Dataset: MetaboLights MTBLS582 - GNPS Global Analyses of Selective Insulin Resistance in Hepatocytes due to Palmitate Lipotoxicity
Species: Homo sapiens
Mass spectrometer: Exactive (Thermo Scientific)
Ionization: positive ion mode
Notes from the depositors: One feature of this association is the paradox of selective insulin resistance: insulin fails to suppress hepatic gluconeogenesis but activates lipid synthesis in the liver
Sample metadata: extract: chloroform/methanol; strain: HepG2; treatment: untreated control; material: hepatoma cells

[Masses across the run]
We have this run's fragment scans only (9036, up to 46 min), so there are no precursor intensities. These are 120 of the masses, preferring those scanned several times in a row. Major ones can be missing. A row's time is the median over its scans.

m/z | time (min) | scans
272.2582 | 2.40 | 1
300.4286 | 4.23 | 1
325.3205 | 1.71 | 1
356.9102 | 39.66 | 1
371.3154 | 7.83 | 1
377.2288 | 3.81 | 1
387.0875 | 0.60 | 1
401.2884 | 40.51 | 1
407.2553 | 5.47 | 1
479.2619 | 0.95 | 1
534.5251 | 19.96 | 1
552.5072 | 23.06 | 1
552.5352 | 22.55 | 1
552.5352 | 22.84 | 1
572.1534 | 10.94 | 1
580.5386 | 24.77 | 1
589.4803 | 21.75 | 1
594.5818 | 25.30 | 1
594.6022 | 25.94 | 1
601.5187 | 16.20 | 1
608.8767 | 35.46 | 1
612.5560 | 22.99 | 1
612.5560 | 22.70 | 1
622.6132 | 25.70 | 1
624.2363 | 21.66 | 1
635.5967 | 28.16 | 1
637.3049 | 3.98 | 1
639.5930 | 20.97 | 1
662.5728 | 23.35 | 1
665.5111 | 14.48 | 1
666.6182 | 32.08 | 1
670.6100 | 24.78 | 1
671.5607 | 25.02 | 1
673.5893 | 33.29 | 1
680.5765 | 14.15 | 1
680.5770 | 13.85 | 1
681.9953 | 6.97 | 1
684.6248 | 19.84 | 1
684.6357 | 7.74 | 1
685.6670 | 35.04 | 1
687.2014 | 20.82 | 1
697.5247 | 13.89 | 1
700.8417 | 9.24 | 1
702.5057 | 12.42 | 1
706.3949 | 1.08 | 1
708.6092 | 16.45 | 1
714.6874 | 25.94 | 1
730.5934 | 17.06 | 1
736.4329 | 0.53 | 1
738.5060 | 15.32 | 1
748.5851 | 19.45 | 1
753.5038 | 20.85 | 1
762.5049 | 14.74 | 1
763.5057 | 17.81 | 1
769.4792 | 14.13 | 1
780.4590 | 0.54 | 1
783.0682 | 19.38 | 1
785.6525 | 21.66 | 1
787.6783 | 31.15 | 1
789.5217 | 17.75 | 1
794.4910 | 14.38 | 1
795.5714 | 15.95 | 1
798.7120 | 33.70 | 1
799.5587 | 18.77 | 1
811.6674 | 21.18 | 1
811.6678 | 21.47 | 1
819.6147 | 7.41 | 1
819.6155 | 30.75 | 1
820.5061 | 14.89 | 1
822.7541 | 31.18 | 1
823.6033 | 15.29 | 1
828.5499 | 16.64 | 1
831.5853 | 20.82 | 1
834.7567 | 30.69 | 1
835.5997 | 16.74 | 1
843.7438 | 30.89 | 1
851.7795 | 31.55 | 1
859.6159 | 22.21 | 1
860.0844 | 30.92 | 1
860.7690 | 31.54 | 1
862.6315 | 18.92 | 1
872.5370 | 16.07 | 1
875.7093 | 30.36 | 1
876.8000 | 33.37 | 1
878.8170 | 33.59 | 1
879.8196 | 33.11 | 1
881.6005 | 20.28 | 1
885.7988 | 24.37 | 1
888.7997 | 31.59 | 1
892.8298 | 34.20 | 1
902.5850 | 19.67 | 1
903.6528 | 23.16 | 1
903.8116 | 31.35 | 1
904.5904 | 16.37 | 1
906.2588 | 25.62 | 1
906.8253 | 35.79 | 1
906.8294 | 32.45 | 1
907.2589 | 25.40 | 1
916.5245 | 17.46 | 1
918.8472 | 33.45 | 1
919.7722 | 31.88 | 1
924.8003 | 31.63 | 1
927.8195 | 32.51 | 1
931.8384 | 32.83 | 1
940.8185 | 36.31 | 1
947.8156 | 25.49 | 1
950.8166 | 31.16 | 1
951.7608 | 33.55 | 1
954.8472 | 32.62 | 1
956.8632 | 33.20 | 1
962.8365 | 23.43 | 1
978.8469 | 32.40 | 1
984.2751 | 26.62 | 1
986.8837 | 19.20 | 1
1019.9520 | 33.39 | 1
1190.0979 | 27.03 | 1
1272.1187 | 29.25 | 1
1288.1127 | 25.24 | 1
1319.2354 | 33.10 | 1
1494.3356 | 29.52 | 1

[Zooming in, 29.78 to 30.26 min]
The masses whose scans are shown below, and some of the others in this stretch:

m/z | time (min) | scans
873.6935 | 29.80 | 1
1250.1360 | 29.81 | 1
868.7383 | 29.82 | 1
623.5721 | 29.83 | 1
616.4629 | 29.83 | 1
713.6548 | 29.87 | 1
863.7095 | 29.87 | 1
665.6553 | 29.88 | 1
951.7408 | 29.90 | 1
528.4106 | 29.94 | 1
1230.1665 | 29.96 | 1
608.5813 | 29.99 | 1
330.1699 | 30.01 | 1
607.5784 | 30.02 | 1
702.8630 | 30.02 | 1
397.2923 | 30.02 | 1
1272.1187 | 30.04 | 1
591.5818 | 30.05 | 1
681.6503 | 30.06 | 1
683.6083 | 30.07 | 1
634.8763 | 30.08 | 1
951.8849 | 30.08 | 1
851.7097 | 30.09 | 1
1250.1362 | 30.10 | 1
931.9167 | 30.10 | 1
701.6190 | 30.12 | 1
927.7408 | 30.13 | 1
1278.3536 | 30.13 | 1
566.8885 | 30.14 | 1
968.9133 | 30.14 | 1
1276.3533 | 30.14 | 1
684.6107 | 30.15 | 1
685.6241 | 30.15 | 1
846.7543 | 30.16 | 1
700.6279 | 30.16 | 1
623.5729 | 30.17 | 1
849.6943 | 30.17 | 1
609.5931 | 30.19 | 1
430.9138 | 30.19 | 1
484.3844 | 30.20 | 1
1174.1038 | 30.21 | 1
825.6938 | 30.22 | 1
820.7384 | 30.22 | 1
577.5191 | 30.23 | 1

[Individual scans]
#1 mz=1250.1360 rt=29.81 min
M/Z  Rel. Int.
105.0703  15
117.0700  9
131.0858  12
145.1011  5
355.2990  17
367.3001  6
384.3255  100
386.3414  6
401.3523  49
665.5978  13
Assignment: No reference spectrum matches. Formula: undetermined. Small ions: 131.0858 C10H11+, 117.0700 C9H9+, 105.0703 C8H9+.

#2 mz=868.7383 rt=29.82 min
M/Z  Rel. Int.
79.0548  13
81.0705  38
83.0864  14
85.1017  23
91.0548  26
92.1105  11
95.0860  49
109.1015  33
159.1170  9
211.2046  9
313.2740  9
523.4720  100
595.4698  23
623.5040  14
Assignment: The ion is C55H98NO6+. Likely class: Glycerolipids.
Annotated peaks:
- 79.0548 C6H7+
- 81.0705 C6H9+
- 83.0864 C6H11+
- 85.1017 C6H13+
- 91.0548 C7H7+
- 95.0860 C7H11+
- 109.1015 C8H13+
- 159.1170 C12H15+
- 313.2740 C19H37O3+
- 623.5040 C41H67O4+

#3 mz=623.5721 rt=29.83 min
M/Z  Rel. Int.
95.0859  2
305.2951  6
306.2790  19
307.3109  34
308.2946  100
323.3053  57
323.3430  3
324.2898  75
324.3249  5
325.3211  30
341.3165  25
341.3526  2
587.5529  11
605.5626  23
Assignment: Ion C38H75N2O4+, likely [M+H]+ of C38H74N2O4; structure open.

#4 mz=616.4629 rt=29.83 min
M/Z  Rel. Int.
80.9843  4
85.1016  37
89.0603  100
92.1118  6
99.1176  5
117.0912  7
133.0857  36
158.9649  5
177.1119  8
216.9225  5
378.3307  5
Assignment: [M+NH4]+ of C30H62O11; a weak lead is CCCCCCCCCCOCCOCCOCCOCCOCCOCCOCCOCCOCCOCCO or something close to it. Likely class: Organooxygen compounds.
Annotated peaks:
- 85.1016 C6H13+
- 89.0603 C4H9O2+
- 99.1176 C7H15+
- 117.0912 C6H13O2+
- 133.0857 C6H13O3+
- 177.1119 C8H17O4+
Candidates for C30H62O11 [M+NH4]+, with the chance of each:
- CCCCCCCCCCOCCOCCOCCOCCOCCOCCOCCOCCOCCOCCO: 0.36
- not listed: 0.64

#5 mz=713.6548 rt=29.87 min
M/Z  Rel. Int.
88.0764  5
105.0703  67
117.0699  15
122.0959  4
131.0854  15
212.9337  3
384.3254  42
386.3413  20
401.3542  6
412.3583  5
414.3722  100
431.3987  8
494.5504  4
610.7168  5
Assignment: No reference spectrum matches. Formula: undetermined. Small ions: 117.0699 C9H9+, 105.0703 C8H9+.

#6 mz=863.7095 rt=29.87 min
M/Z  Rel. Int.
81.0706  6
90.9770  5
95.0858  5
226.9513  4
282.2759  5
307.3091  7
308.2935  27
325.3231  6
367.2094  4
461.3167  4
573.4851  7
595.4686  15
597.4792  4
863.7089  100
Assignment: The ion is C54H96NaO6+. Another ion of the same compound would help confirm this.

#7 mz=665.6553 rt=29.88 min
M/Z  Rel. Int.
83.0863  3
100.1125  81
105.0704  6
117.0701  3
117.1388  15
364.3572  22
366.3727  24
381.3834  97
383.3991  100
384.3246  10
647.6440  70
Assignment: Ion C42H85N2O3+, likely [M+H]+ of C42H84N2O3; structure open.

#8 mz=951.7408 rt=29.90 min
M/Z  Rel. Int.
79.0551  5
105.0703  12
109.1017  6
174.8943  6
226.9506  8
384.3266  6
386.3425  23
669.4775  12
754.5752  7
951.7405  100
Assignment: Ion formula probably C61H100NaO6+. A better scan would help confirm this.

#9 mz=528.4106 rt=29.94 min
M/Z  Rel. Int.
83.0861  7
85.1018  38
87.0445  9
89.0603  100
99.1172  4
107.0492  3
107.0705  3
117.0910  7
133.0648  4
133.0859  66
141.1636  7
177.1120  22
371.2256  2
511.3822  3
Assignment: [M+NH4]+ of C26H54O9; a weak lead is CCCCCCCCCCOCCOCCOCCOCCOCCOCCOCCOCCO or something close to it. Likely class: Organooxygen compounds.
Annotated peaks:
- 83.0861 C6H11+
- 85.1018 C6H13+
- 87.0445 C4H7O2+
- 89.0603 C4H9O2+
- 117.0910 C6H13O2+
- 133.0859 C6H13O3+
- 141.1636 C10H21+
- 177.1120 C8H17O4+

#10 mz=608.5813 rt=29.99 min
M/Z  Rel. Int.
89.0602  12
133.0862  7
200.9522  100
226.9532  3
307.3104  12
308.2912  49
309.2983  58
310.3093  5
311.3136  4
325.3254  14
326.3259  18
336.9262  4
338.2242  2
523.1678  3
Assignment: Ion formula probably C38H75N2O3+. What was isolated is the M+1 isotope of that ion.

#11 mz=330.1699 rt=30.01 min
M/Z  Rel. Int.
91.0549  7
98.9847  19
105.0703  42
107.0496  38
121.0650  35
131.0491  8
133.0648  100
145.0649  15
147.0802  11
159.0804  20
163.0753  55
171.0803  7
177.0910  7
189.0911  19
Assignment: [M+NH4]+ of C19H20O4; a weak lead is c1cc(OCC2CO2)ccc1Cc1ccc(OCC2CO2)cc1 or something close to it. Likely class: Benzene and substituted derivatives.
Annotated peaks:
- 91.0549 C7H7+
- 105.0703 C8H9+
- 107.0496 C7H7O+
- 121.0650 C8H9O+
- 131.0491 C9H7O+
- 133.0648 C9H9O+
- 145.0649 C10H9O+
- 147.0802 C10H11O+
- 159.0804 C11H11O+
- 163.0753 C10H11O2+
- 171.0803 C12H11O+
- 177.0910 C11H13O2+
- 189.0911 C12H13O2+
Candidates for C19H20O4 [M+NH4]+, with the chance of each:
- c1cc(OCC2CO2)ccc1Cc1ccc(OCC2CO2)cc1: 0.18
- c1ccc(OCC2CO2)c(Cc2ccccc2OCC2CO2)c1: 0.12
- c1ccc(OCC2CO2)c(Cc2ccc(OCC3CO3)cc2)c1: 0.07
- not listed: 0.63

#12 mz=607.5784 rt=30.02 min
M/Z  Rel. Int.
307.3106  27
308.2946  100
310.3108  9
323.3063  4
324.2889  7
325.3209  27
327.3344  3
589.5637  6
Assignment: Ion C38H75N2O3+, likely [M+H]+ of C38H74N2O3; structure open.

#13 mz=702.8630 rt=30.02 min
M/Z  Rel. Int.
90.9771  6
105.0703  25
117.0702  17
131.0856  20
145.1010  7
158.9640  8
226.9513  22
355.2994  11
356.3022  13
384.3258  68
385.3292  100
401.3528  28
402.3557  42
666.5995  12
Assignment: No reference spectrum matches. Formula: undetermined. Small ions: 131.0856 C10H11+, 117.0702 C9H9+, 105.0703 C8H9+.

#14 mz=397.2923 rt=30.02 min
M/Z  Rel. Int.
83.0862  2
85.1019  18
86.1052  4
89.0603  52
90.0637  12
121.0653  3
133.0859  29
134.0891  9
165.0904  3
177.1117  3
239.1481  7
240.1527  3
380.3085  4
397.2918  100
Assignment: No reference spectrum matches. Formula: undetermined. Small ions: 121.0653 C8H9O+, 89.0603 C4H9O2+, 85.1019 C6H13+.

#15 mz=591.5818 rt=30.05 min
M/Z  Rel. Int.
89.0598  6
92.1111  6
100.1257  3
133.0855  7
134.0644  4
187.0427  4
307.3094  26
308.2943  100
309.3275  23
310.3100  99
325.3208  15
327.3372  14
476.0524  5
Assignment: Ion formula probably C38H75N2O2+. Another ion of the same compound would help confirm this.

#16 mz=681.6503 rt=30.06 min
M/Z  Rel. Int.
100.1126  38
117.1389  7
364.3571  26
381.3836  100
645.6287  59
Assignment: The ion is C42H85N2O4+.

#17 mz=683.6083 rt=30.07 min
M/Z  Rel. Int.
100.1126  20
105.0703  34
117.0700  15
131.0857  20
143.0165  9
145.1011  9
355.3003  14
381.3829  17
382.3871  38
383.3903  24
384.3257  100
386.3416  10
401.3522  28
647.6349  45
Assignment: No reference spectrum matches. Formula: undetermined. Mass differences fit HCl to 647.6349. Small ions: 131.0857 C10H11+, 117.0700 C9H9+, 105.0703 C8H9+, 100.1126 C6H14N+.

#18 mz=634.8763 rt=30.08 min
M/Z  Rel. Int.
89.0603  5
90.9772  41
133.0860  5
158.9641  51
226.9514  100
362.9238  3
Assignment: Reads as salt cluster ion.

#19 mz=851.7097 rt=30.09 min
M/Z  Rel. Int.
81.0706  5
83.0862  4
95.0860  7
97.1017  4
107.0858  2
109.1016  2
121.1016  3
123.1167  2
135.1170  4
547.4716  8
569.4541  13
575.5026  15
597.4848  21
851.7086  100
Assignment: The ion is C53H96NaO6+. Likely class: Glycerolipids.
Annotated peaks:
- 81.0706 C6H9+
- 83.0862 C6H11+
- 95.0860 C7H11+
- 97.1017 C7H13+
- 107.0858 C8H11+
- 109.1016 C8H13+
- 121.1016 C9H13+
- 123.1167 C9H15+
- 135.1170 C10H15+
- 547.4716 C33H64NaO4+
- 575.5026 C35H68NaO4+
- 851.7086 C53H96NaO6+ precursor

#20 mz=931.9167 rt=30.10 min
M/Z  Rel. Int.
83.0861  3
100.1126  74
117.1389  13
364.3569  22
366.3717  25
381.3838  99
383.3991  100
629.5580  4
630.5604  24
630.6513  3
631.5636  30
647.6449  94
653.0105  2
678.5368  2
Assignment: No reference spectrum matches. Formula: undetermined. Small ions: 117.1389 C6H17N2+, 100.1126 C6H14N+.

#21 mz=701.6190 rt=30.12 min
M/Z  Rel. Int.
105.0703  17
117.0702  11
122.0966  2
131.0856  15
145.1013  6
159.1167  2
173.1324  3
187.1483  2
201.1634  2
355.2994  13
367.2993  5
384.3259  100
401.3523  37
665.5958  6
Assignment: Ion formula probably C44H81N2O4+. Likely class: Fatty Acyls.
Annotated peaks:
- 105.0703 C8H9+
- 117.0702 C9H9+
- 131.0856 C10H11+
- 145.1013 C11H13+
Candidates for C44H80N2O4 [M+H]+, with the chance of each:
- CCCCCCC(O)CCCCCCCCCCC(=O)NCc1cccc(CNC(=O)CCCCCCCCCCC(O)CCCCCC)c1: 0.42
- not listed: 0.58

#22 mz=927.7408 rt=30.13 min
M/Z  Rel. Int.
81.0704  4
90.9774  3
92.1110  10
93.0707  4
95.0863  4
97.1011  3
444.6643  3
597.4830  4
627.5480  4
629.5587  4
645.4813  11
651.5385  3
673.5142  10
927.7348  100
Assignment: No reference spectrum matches. Formula: undetermined. Small ions: 97.1011 C7H13+, 95.0863 C7H11+, 93.0707 C7H9+, 81.0704 C6H9+.

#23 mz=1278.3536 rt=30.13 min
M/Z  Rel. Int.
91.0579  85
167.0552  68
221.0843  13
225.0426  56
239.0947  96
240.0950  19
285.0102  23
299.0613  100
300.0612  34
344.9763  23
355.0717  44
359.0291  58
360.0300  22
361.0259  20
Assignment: Reads as siloxane background ion.

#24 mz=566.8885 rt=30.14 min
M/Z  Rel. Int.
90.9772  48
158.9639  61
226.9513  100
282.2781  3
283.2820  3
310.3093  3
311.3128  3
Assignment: Reads as salt cluster ion.

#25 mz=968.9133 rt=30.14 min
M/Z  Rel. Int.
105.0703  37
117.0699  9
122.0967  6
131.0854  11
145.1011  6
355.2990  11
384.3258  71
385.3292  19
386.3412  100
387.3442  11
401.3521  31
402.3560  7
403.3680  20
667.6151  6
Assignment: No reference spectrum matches. Formula: undetermined. Small ions: 122.0967 C8H12N+, 117.0699 C9H9+, 105.0703 C8H9+.

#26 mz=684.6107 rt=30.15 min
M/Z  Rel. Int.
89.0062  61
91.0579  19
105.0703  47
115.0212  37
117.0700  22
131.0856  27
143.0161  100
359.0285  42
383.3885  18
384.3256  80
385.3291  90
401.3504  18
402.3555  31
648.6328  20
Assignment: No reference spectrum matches. Formula: undetermined. Small ions: 131.0856 C10H11+, 117.0700 C9H9+, 105.0703 C8H9+.

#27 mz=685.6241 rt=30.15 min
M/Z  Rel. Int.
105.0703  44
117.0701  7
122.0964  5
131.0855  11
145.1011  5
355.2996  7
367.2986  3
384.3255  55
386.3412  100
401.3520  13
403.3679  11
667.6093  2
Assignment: Ion formula probably C44H81N2O3+.

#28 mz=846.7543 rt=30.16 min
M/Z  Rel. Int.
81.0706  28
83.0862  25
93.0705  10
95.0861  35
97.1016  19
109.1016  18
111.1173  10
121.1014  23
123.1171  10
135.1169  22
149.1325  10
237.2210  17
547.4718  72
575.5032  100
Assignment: [M+NH4]+ of TG 50:3, C53H96O6 (rule-based lipid annotation).
Annotated peaks:
- 81.0706 C6H9+
- 83.0862 C6H11+
- 93.0705 C7H9+
- 95.0861 C7H11+
- 97.1016 C7H13+
- 109.1016 C8H13+
- 111.1173 C8H15+
- 121.1014 C9H13+
- 123.1171 C9H15+
- 135.1169 C10H15+
- 149.1325 C11H17+

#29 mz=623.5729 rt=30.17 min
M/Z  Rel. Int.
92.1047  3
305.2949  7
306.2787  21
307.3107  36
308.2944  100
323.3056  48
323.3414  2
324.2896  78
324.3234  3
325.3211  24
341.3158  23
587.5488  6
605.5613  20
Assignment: Ion C38H75N2O4+, likely [M+H]+ of C38H74N2O4; structure open.

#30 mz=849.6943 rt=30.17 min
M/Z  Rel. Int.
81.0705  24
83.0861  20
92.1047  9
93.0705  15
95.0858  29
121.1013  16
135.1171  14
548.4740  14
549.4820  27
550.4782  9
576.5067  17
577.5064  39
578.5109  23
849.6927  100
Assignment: The ion is C53H94NaO6+. Another ion of the same compound would help confirm this.

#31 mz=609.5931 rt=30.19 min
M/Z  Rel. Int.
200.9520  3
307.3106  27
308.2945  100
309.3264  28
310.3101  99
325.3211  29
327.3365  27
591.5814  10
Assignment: The ion is C38H77N2O3+.

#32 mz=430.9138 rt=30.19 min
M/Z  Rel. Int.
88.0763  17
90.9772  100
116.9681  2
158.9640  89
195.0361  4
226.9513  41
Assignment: Reads as salt cluster ion.

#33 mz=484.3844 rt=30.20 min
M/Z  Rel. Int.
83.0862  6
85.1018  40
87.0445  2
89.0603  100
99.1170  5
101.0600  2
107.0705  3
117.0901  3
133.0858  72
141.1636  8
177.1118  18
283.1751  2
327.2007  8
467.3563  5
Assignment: [M+NH4]+ of C24H50O8; a weak lead is CCCCCCCCCCOCCOCCOCCOCCOCCOCCOCCO or something close to it. Likely class: Organooxygen compounds.
Annotated peaks:
- 83.0862 C6H11+
- 85.1018 C6H13+
- 89.0603 C4H9O2+
- 99.1170 C7H15+
- 133.0858 C6H13O3+
- 141.1636 C10H21+

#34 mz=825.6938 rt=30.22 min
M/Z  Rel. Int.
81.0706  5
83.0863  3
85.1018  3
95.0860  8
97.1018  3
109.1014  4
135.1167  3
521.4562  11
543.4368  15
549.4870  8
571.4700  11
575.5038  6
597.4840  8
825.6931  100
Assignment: The ion is C51H94NaO6+. Likely class: Glycerolipids.
Annotated peaks:
- 81.0706 C6H9+
- 83.0863 C6H11+
- 85.1018 C6H13+
- 95.0860 C7H11+
- 97.1018 C7H13+
- 109.1014 C8H13+
- 135.1167 C10H15+
- 521.4562 C31H62NaO4+
- 549.4870 C33H66NaO4+
- 571.4700 C35H64NaO4+
- 825.6931 C51H94NaO6+ precursor

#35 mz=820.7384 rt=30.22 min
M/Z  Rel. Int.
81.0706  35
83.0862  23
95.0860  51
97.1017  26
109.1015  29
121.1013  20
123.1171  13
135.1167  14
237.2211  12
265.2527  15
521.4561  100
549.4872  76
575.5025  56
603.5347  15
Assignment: triacylglycerol; TG 48:2; C51H94O6; [M+NH4]+. Only the total of carbons and double bonds is known.
Annotated peaks:
- 81.0706 C6H9+
- 83.0862 C6H11+
- 95.0860 C7H11+
- 97.1017 C7H13+
- 109.1015 C8H13+
- 121.1013 C9H13+
- 123.1171 C9H15+
- 135.1167 C10H15+
- 265.2527 C18H33O+

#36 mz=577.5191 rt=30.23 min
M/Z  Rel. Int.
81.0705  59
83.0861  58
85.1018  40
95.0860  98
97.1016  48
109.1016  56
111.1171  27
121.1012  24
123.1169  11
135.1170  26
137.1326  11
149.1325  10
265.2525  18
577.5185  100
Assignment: The ion is C37H69O4+. Likely class: Glycerolipids.
Annotated peaks:
- 81.0705 C6H9+
- 83.0861 C6H11+
- 85.1018 C6H13+
- 95.0860 C7H11+
- 97.1016 C7H13+
- 109.1016 C8H13+
- 111.1171 C8H15+
- 121.1012 C9H13+
- 123.1169 C9H15+
- 135.1170 C10H15+
- 137.1326 C10H17+
- 149.1325 C11H17+
- 577.5185 C37H69O4+ precursor

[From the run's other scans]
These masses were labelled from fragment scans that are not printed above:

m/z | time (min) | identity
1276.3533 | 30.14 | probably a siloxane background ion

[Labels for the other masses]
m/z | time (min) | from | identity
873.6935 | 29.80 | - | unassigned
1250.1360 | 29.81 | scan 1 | unassigned
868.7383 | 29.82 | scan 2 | C55H98NO6+
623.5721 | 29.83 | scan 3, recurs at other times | probably C38H74N2O4 [M+H]+ (perhaps background, or a peak's tail)
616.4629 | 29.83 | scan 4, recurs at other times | tentatively CCCCCCCCCCOCCOCCOCCOCCOCCOCCOCCOCCOCCOCCO or an isomer, C30H62O11 [M+NH4]+, usually a lab contaminant (perhaps background, or a peak's tail)
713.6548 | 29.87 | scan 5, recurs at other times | unassigned (perhaps background, or a peak's tail)
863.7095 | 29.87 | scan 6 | probably C54H96NaO6+
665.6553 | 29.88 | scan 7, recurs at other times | probably C42H84N2O3 [M+H]+ (perhaps background, or a peak's tail)
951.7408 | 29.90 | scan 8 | tentatively C61H100NaO6+
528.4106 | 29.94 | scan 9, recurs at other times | tentatively CCCCCCCCCCOCCOCCOCCOCCOCCOCCOCCOCCO or an isomer, C26H54O9 [M+NH4]+, usually a lab contaminant (perhaps background, or a peak's tail)
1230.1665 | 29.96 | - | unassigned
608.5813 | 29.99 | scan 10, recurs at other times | perhaps an isotope peak of C38H75N2O3+ (perhaps background, or a peak's tail)
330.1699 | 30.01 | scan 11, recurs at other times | tentatively c1cc(OCC2CO2)ccc1Cc1ccc(OCC2CO2)cc1 or an isomer, C19H20O4 [M+NH4]+, usually a lab contaminant (perhaps background, or a peak's tail)
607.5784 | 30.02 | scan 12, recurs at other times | probably C38H74N2O3 [M+H]+ (perhaps background, or a peak's tail)
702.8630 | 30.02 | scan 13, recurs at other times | unassigned (perhaps background, or a peak's tail)
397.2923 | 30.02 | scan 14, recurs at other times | unassigned (perhaps background, or a peak's tail)
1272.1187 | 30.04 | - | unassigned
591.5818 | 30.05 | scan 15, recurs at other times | tentatively C38H75N2O2+ (perhaps background, or a peak's tail)
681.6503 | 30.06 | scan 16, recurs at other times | probably C42H85N2O4+ (perhaps background, or a peak's tail)
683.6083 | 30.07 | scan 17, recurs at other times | unassigned (perhaps background, or a peak's tail)
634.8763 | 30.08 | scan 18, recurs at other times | probably a salt cluster ion (perhaps background, or a peak's tail)
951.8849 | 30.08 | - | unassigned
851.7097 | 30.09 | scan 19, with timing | probably [M+Na]+ of the molecule that gives 846.7543 (TG 50:3)
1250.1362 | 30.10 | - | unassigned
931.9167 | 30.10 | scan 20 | unassigned
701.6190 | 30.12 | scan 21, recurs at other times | tentatively C44H81N2O4+ (perhaps background, or a peak's tail)
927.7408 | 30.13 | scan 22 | unassigned
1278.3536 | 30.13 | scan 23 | probably a siloxane background ion
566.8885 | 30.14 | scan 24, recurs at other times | probably a salt cluster ion (perhaps background, or a peak's tail)
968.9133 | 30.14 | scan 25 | unassigned
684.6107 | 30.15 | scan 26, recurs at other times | unassigned (perhaps background, or a peak's tail)
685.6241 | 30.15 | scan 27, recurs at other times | tentatively C44H81N2O3+ (perhaps background, or a peak's tail)
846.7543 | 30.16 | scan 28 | TG 50:3, C53H96O6 [M+NH4]+
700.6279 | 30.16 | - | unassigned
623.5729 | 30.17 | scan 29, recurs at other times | probably C38H74N2O4 [M+H]+ (perhaps background, or a peak's tail)
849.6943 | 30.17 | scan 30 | probably C53H94NaO6+
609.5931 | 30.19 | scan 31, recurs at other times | probably C38H77N2O3+ (perhaps background, or a peak's tail)
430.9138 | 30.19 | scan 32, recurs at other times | probably a salt cluster ion (perhaps background, or a peak's tail)
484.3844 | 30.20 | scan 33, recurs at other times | tentatively CCCCCCCCCCOCCOCCOCCOCCOCCOCCOCCO or an isomer, C24H50O8 [M+NH4]+, usually a lab contaminant (perhaps background, or a peak's tail)
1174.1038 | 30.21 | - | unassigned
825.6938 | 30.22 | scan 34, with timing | probably [M+Na]+ of the molecule that gives 820.7384 (TG 48:2)
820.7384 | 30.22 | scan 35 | TG 48:2, C51H94O6 [M+NH4]+
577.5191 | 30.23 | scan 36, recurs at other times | C37H69O4+ (perhaps background, or a peak's tail)

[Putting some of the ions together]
- At 30.16 min, 2 masses probably come from one molecule, TG 50:3 (C53H96O6): 846.7543 [M+NH4]+ and 851.7097 [M+Na]+.
- At 30.22 min, 2 masses probably come from one molecule, TG 48:2 (C51H94O6): 820.7384 [M+NH4]+ and 825.6938 [M+Na]+.